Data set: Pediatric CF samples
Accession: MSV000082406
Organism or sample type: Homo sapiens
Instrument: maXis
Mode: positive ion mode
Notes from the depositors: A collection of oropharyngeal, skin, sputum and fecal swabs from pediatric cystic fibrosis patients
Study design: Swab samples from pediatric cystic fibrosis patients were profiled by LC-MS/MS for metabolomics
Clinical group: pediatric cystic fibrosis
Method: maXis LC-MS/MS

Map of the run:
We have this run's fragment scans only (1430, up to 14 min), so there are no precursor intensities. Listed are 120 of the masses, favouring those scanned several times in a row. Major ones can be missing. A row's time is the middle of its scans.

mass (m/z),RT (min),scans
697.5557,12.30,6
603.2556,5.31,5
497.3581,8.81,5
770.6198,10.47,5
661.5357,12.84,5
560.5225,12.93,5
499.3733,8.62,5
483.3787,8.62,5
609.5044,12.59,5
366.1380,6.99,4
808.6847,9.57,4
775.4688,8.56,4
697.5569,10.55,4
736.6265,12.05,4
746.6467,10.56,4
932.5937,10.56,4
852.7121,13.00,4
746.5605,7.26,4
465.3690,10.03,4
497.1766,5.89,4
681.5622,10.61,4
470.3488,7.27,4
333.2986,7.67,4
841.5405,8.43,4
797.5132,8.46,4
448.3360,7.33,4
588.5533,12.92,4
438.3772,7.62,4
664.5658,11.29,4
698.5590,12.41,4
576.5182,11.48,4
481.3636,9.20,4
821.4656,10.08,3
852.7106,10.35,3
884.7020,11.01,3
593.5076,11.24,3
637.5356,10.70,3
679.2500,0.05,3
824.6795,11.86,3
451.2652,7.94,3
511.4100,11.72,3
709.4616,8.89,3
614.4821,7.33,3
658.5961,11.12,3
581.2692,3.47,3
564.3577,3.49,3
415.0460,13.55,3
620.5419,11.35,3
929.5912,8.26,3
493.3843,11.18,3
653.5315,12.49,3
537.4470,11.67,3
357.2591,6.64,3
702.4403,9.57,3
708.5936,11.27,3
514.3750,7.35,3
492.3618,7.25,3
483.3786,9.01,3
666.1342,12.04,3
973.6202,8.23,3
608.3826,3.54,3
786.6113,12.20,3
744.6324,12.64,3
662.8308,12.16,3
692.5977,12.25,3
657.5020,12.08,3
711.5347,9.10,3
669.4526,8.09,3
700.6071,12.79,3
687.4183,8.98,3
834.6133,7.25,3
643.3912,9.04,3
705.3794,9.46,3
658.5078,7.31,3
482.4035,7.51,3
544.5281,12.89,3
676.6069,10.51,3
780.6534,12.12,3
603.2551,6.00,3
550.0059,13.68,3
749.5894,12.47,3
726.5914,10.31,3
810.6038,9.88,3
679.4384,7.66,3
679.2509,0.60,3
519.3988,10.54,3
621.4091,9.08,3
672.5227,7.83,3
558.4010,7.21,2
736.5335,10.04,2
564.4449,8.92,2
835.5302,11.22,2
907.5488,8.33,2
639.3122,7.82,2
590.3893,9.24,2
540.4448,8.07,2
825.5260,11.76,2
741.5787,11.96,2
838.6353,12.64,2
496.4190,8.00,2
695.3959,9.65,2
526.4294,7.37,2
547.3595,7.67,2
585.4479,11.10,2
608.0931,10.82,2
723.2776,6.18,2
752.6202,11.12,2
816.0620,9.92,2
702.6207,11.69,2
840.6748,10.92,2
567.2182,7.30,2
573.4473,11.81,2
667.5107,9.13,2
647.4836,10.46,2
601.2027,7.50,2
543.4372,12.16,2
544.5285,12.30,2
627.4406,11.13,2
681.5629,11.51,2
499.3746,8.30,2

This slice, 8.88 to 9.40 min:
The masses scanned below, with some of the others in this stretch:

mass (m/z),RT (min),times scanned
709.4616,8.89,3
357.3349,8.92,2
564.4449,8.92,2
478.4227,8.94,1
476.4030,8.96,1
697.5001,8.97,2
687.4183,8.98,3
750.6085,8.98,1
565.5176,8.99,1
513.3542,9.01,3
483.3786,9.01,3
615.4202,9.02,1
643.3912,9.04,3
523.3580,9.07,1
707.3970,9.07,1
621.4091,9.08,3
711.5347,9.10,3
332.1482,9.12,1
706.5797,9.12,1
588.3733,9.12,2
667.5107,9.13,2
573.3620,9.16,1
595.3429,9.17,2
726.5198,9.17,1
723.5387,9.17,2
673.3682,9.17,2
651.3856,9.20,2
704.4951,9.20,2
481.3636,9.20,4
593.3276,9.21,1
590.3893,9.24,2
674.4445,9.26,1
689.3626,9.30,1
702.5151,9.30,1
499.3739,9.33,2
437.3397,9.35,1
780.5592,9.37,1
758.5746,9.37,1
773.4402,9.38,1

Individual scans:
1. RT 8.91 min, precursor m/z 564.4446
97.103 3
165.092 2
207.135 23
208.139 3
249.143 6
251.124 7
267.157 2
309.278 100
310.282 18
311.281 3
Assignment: Tentatively CCCCCCCCC=CCCCCCCCC(=O)OCCOCCOCCOCCOCCOCCO or a related isomer (C30H58O8, [M+NH4]+).
Assigned peaks: 309.278 = C20H37O2+

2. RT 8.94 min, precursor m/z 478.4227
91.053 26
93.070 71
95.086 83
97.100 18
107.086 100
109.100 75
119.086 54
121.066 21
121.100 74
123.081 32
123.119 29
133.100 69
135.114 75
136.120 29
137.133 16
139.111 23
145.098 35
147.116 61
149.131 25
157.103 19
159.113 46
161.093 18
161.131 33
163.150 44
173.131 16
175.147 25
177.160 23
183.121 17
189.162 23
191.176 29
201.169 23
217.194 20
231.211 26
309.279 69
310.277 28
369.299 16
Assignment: Best ion formula, uncertain: C30H56NO3+. This scan alone may not settle the call.

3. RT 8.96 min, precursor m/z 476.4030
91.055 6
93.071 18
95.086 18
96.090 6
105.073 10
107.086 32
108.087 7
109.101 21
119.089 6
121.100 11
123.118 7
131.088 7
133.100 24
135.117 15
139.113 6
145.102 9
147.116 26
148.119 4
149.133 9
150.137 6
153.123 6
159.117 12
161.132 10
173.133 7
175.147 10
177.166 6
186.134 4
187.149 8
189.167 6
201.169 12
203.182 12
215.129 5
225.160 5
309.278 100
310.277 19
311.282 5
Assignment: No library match. No confident formula. Low-mass fragments fit 161.132 C12H17+, 159.117 C12H15+, 149.133 C11H17+, 147.116 C11H15+, 133.100 C10H13+, 121.100 C9H13+, 109.101 C8H13+, 107.086 C8H11+, 95.086 C7H11+.

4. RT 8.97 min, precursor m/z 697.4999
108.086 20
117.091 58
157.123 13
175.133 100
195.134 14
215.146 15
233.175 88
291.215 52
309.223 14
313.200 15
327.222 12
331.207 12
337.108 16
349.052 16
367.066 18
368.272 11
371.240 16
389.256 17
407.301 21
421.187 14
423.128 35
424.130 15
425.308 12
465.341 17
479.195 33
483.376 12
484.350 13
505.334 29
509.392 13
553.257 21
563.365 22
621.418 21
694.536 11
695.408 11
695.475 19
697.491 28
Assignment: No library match. No confident formula. Low-mass fragments fit 157.123 C9H17O2+, 117.091 C6H13O2+.

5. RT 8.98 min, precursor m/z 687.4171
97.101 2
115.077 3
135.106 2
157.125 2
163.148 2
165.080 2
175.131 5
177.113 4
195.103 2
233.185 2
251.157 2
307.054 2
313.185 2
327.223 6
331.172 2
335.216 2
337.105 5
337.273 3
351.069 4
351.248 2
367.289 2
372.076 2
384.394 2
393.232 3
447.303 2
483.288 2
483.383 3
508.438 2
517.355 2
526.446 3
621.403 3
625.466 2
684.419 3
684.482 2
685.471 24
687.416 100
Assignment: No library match. No confident formula. Low-mass fragments fit 163.148 C12H19+, 97.101 C7H13+.

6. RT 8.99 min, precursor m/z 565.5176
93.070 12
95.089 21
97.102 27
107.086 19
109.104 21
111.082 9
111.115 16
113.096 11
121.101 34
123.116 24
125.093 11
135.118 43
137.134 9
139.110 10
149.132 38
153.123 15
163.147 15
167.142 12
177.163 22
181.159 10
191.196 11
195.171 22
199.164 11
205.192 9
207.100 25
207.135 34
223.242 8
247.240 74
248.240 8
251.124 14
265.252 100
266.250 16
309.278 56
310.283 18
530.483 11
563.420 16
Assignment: Best ion formula, uncertain: C36H69O4+. This scan alone may not settle the call.
Assigned peaks: 93.070 = C7H9+ | 107.086 = C8H11+ | 113.096 = C7H13O+ | 121.101 = C9H13+ | 123.116 = C9H15+ | 149.132 = C11H17+ | 167.142 = C11H19O+ | 177.163 = C13H21+ | 181.159 = C12H21O+ | 223.242 = C16H31+ | 247.240 = C18H31+ | 265.252 = C18H33O+ | 309.278 = C20H37O2+

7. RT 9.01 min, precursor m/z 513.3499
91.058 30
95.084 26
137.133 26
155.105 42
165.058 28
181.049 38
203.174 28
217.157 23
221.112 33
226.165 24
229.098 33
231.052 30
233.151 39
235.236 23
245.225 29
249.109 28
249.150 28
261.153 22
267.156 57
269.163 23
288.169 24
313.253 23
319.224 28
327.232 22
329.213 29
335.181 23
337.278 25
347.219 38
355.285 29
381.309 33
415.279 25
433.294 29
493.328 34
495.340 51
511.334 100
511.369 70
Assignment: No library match. No confident formula. Mass differences fit H2O to 495.340, C5H8O4 to 381.309.

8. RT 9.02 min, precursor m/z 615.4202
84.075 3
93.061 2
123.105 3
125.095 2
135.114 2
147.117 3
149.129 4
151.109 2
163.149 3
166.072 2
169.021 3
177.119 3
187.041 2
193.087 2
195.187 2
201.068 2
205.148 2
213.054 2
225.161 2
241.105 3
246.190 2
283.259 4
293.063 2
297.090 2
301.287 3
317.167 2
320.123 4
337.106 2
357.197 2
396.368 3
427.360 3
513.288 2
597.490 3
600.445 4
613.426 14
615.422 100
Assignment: Best ion formula, uncertain: C35H60NaO7+.

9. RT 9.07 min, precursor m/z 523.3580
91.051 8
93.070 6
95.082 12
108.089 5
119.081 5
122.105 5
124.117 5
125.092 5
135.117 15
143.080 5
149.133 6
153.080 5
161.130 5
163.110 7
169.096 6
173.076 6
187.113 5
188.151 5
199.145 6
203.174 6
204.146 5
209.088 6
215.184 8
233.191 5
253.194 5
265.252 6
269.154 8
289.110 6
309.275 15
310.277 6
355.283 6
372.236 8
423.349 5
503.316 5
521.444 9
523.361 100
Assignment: Best ion formula, uncertain: C28H52NaO7+. This scan alone may not settle the call.

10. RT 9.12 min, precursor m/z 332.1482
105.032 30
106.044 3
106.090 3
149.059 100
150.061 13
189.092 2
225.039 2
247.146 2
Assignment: Best structure, with high confidence: Diethylene glycol dibenzoate, O=C(OCCOCCOC(=O)c1ccccc1)c1ccccc1 (C18H18O5, [M+NH4]+). This scan alone may not settle the call.
Candidates for C18H18O5 [M+NH4]+, with the chance of each: Diethylene glycol dibenzoate, O=C(OCCOCCOC(=O)c1ccccc1)c1ccccc1 0.91 | none of these 0.09
Assigned peaks: 105.032 = C7H5O+ benzoyl | 149.059 = C9H9O2+

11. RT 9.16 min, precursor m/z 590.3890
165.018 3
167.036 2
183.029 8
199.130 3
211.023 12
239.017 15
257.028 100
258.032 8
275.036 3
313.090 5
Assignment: Best ion formula, uncertain: C30H56NO10+.
Assigned peaks: 211.023 = C9H7O6+ | 239.017 = C10H7O7+ | 257.028 = C10H9O8+ | 313.090 = C14H17O8+

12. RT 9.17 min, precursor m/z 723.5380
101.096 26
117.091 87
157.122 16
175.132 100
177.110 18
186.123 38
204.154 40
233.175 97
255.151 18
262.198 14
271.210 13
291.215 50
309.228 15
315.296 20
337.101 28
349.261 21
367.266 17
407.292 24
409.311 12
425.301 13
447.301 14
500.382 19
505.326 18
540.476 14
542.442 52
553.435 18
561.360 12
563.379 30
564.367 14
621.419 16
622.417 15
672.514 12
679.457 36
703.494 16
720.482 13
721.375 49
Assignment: Best ion formula, uncertain: C42H75O9+. Another ion of the same compound would help confirm this.

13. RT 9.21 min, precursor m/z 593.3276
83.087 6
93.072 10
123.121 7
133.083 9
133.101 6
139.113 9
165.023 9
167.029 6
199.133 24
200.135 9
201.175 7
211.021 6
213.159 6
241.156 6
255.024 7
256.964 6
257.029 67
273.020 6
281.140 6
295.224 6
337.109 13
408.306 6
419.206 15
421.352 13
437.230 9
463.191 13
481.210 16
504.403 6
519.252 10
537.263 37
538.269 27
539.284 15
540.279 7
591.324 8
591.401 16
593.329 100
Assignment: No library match. No confident formula. Mass differences fit C4H8 to 537.263. Low-mass fragments fit 133.101 C10H13+.

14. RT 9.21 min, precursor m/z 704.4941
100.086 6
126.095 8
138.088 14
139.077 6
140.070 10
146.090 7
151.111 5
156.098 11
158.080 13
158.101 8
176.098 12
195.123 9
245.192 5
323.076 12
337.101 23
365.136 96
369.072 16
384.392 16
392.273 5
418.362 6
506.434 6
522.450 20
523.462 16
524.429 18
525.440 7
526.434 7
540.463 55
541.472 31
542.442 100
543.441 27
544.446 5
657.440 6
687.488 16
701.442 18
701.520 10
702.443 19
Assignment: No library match. No confident formula. Mass differences fit C6H10O5 to 542.442, C6H12O6 to 524.429. Low-mass fragments fit 100.086 C4H10N3+.

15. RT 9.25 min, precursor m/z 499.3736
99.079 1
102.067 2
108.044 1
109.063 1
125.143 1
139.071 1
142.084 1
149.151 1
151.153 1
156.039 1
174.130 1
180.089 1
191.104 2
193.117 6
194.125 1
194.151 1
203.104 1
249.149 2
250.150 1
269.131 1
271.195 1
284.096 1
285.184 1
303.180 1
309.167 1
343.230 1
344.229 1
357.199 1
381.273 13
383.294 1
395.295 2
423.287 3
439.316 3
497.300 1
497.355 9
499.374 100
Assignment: Best ion formula, uncertain: C30H52NaO4+. This scan alone may not settle the call.

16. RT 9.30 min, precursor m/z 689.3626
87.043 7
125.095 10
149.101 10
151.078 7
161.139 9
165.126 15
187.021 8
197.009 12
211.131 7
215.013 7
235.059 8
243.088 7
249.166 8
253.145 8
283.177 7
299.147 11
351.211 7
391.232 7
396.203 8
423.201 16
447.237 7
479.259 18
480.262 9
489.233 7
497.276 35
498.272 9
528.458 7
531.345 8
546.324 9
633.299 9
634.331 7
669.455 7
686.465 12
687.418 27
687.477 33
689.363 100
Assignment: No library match. No confident formula. Mass differences fit C4H8 to 633.299. Low-mass fragments fit 161.139 C6H17N4O+, 87.043 C4H7O2+.

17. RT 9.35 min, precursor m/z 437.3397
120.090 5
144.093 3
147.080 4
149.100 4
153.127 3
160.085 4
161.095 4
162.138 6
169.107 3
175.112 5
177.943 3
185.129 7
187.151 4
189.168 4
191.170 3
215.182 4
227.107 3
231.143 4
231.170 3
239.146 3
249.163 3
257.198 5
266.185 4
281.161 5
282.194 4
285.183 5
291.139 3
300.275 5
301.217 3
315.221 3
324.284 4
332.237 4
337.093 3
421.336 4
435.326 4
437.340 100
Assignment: Best ion formula, uncertain: C30H45O2+.

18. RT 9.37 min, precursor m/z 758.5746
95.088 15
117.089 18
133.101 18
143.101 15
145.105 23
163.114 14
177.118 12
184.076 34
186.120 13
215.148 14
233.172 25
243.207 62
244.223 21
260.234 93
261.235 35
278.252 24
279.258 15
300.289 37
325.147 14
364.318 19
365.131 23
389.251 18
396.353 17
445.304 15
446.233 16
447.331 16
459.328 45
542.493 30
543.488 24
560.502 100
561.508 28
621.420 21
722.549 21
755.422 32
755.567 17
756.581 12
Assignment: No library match. No confident formula. Low-mass fragments fit 133.101 C10H13+.

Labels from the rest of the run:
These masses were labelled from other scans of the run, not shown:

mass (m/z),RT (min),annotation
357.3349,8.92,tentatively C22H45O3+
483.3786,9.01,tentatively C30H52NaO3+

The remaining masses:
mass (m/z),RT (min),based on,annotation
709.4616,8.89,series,"likely an ethoxylated polymer, one of a series with steps of C2H4O"
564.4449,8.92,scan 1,"tentatively CCCCCCCCC=CCCCCCCCC(=O)OCCOCCOCCOCCOCCOCCO or an isomer, C30H58O8 [M+NH4]+, usually a lab contaminant"
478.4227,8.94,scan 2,tentatively C30H56NO3+
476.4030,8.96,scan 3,no label
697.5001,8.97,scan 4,no label
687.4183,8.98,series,"likely an ethoxylated polymer, one of a series with steps of C2H4O"
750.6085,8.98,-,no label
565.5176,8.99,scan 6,tentatively C36H69O4+
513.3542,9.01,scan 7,no label
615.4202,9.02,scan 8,tentatively C35H60NaO7+
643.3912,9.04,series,"likely an ethoxylated polymer, one of a series with steps of C2H4O"
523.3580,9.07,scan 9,tentatively C28H52NaO7+
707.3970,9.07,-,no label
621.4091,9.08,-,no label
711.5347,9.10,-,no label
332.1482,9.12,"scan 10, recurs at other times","likely Diethylene glycol dibenzoate, C18H18O5 [M+NH4]+, usually a lab contaminant (perhaps background, or a peak's tail)"
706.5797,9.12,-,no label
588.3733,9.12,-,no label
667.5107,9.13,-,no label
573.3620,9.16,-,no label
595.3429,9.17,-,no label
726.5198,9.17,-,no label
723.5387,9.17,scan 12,tentatively C42H75O9+
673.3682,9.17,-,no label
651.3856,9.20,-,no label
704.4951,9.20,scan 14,no label
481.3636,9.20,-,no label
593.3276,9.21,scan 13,no label
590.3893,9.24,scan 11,tentatively C30H56NO10+
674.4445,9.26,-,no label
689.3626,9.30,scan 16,no label
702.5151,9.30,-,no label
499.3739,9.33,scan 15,tentatively C30H52NaO4+
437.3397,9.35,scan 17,tentatively C30H45O2+
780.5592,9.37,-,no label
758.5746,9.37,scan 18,no label
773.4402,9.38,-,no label